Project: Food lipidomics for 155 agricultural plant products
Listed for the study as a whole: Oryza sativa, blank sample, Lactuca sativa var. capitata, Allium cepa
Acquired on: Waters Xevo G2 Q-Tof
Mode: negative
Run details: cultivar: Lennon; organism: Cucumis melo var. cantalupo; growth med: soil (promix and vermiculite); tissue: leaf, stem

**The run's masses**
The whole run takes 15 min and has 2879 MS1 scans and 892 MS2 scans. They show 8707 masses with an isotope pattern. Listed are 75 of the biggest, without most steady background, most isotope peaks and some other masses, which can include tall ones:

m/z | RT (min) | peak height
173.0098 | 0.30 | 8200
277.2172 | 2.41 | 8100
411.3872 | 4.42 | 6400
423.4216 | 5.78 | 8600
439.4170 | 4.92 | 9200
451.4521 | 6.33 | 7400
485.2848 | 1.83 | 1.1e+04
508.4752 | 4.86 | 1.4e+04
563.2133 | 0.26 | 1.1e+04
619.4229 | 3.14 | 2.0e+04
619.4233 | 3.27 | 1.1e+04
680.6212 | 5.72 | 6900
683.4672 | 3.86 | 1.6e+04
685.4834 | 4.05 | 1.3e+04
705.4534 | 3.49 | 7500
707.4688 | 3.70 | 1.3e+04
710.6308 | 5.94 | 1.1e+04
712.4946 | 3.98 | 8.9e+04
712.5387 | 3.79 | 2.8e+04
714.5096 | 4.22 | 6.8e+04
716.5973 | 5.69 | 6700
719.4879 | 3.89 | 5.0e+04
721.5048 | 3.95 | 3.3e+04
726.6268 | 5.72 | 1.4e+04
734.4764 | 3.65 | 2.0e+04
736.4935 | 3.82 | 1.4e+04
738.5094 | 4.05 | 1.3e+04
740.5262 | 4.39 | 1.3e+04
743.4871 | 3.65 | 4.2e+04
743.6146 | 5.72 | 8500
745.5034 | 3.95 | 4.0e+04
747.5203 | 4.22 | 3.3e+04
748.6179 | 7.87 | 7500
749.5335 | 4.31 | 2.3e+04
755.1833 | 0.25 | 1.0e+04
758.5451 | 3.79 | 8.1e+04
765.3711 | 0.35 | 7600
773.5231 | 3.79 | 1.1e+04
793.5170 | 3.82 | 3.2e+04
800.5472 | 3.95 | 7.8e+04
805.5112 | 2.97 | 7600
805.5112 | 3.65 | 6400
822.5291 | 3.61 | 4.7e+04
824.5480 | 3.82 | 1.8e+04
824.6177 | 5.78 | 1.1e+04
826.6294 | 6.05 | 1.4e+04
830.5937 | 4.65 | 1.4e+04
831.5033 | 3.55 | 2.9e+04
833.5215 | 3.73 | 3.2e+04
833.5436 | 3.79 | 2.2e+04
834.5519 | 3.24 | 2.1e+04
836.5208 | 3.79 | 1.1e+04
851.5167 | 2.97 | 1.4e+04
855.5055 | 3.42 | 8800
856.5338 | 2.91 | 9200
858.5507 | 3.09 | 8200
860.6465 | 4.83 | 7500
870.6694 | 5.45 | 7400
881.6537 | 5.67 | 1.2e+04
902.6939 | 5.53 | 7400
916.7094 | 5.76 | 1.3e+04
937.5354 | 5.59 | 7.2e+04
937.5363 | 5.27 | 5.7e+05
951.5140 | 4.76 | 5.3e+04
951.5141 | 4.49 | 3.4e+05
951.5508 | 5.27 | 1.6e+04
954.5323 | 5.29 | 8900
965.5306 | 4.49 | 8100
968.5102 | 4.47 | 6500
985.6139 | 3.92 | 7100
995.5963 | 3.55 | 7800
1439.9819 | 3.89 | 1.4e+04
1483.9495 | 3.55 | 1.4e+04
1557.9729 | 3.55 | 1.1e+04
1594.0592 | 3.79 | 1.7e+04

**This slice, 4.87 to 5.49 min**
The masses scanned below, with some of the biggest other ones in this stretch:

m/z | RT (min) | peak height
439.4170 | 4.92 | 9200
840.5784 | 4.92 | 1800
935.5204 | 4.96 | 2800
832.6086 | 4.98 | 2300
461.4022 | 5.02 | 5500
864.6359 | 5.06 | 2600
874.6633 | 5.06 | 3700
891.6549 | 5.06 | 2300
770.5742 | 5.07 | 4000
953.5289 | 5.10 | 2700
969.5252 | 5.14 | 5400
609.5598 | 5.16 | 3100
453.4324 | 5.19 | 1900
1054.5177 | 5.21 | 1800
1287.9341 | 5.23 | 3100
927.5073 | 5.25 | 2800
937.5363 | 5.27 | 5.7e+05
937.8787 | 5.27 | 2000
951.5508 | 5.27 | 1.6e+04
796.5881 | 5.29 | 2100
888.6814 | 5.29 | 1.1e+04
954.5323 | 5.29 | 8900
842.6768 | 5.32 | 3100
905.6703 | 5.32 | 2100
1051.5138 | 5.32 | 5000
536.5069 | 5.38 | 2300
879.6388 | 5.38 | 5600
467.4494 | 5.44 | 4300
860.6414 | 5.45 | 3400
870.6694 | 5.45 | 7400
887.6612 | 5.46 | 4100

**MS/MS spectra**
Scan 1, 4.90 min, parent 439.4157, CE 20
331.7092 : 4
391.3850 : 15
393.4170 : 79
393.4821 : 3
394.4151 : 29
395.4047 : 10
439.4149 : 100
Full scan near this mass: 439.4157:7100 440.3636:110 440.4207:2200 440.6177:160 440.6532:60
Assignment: The ion is C28H55O3-. A better scan would help confirm this.

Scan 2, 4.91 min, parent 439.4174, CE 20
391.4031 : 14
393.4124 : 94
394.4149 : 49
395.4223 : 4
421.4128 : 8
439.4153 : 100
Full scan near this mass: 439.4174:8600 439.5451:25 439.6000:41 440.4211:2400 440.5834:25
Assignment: The ion is C28H55O3-. Estimated probability 0.91. Class: Fatty Acyls. A better scan would help confirm this.
Fragment ions:
393.4124 = C27H53O- loss of CH2O2
439.4153 = C28H55O3- precursor

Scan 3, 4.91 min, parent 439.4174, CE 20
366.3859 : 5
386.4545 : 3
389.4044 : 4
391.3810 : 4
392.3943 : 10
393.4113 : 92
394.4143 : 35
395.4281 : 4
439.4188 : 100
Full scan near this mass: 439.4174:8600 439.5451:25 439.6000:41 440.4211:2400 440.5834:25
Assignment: The ion is C28H55O3-. Estimated probability 0.91. Class: Fatty Acyls. A better scan would help confirm this.
Fragment ions:
393.4113 = C27H53O- loss of CH2O2
395.4281 = C27H55O- loss of CO2
439.4188 = C28H55O3- precursor

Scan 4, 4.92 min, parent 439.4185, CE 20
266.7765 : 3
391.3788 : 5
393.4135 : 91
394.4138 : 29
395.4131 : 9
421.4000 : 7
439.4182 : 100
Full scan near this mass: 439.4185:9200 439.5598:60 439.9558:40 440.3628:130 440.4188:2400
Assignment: The ion is C28H55O3-. A better scan would help confirm this.

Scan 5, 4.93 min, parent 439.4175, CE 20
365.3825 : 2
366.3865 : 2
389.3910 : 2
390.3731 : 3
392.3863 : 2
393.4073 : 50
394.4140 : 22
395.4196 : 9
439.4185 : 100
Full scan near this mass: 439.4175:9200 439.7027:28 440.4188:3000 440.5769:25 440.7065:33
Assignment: The ion is C28H55O3-. Estimated probability 0.91. Class: Fatty Acyls. A better scan would help confirm this.
Fragment ions:
393.4073 = C27H53O- loss of CH2O2
439.4185 = C28H55O3- precursor

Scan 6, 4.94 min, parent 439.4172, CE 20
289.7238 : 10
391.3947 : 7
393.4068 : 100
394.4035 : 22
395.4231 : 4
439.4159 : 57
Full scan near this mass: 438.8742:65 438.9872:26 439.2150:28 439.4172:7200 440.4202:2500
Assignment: The ion is C28H55O3-. A better scan would help confirm this.

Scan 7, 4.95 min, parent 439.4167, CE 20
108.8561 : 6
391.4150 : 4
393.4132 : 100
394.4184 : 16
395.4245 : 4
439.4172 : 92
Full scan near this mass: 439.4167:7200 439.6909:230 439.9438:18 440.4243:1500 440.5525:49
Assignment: The ion is C28H55O3-. A better scan would help confirm this.

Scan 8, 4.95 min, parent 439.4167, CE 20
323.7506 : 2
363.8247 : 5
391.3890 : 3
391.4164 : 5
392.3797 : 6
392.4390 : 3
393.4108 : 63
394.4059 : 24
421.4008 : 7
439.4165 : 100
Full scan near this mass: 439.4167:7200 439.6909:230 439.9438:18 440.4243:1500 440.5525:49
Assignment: The ion is C28H55O3-. A better scan would help confirm this. Estimated probability 0.95.
Fragment ions:
393.4108 = C27H53O- loss of CH2O2
439.4165 = C28H55O3- precursor

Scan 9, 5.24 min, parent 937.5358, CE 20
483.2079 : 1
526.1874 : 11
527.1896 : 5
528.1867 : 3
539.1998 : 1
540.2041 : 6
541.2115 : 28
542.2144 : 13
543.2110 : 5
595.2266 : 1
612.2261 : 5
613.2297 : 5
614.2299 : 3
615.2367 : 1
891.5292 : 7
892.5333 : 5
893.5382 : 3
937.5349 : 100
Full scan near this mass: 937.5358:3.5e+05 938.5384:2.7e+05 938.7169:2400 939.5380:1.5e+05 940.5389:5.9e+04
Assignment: Losses from the precursor: CO2 to 893.5382, CH2O2 to 891.5292. No formula scored well. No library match.

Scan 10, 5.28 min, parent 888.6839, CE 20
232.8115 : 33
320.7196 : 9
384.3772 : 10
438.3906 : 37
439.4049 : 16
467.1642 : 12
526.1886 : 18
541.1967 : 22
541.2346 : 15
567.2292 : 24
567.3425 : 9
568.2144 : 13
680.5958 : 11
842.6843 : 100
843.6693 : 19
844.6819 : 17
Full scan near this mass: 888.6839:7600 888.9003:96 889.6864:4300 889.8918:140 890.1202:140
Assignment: Best ion formula, uncertain: C49H94NO12-.

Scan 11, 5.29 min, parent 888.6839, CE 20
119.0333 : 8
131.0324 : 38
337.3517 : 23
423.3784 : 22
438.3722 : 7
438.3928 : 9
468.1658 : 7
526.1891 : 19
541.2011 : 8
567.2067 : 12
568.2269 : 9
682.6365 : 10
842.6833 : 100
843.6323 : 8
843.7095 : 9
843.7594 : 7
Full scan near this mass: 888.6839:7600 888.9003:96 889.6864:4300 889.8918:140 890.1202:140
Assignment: Best ion formula, uncertain: C49H94NO12-. Much of the strong signal is not assigned to this ion.

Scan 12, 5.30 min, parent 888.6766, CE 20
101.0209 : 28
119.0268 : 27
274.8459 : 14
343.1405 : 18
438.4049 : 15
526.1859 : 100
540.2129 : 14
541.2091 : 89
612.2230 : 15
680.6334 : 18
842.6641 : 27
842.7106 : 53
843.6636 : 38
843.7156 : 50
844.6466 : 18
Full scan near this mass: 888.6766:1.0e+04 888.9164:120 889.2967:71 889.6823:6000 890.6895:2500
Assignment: Best ion formula, uncertain: C49H94NO12-. A better scan would help confirm this. Much of the strong signal is not assigned to this ion.

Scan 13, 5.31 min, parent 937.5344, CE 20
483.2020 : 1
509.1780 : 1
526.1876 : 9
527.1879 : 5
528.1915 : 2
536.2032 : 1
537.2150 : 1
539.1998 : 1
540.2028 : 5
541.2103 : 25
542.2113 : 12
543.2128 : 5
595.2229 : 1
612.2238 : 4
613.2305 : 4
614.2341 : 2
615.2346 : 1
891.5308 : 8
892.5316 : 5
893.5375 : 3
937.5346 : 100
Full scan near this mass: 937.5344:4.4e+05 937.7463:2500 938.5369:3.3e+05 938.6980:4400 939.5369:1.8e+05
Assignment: Losses from the precursor: CO2 to 893.5375, CH2O2 to 891.5308. No formula scored well. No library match.

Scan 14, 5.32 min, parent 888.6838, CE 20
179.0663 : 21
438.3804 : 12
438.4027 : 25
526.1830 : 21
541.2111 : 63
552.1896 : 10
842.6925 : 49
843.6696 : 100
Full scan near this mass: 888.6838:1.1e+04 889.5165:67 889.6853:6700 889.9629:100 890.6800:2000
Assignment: The ion is C49H94NO12-. A better scan would help confirm this. Much of the strong signal is not assigned to this ion.

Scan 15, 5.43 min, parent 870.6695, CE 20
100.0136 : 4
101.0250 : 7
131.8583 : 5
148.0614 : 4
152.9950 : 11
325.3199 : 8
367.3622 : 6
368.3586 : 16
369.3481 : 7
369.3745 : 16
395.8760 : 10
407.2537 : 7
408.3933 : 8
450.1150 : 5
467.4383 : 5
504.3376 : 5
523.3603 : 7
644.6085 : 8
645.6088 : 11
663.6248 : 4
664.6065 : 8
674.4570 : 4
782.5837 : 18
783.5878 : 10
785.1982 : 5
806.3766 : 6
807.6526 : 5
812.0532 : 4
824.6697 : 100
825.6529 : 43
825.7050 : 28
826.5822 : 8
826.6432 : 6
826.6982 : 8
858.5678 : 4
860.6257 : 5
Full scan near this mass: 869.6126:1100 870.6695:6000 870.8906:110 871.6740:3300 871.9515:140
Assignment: Best ion formula, uncertain: C49H92NO11-.

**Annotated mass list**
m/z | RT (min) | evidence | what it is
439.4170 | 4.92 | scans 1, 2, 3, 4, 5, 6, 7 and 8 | probably C28H55O3-
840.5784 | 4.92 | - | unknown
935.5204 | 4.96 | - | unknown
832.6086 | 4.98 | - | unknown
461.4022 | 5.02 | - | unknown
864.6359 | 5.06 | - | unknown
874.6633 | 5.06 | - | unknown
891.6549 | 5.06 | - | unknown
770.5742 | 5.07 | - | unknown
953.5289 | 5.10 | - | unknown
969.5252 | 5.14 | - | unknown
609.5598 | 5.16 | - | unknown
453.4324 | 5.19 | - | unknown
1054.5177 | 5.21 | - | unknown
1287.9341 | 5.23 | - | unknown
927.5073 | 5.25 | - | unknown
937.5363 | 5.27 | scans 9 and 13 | unknown
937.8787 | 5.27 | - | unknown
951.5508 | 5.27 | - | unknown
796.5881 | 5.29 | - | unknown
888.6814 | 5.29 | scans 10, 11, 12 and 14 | tentatively C49H94NO12-, which with 842.6768 and 905.6703 fits [M+HCOO]- of C48H93NO10
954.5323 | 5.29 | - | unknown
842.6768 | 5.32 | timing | probably [M-H]- of the molecule that gives 888.6814 (tentatively C48H93NO10)
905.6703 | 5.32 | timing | probably [M+NO3]- of the molecule that gives 888.6814 (tentatively C48H93NO10)
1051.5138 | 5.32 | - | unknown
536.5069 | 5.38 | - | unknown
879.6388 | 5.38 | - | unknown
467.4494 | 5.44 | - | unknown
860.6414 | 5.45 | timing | probably [M+Cl]- of the molecule that gives 870.6694 (tentatively C48H91NO9)
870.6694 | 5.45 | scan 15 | tentatively C49H92NO11-, which with 860.6414 and 887.6612 fits [M+HCOO]- of C48H91NO9
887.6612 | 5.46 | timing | probably [M+NO3]- of the molecule that gives 870.6694 (tentatively C48H91NO9)

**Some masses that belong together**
- At 5.29 min, 3 masses probably come from one molecule, C48H93NO10: 888.6814 [M+HCOO]-, 842.6768 [M-H]- and 905.6703 [M+NO3]-.
- At 5.45 min, 3 masses probably come from one molecule, C48H91NO9: 870.6694 [M+HCOO]-, 860.6414 [M+Cl]- and 887.6612 [M+NO3]-.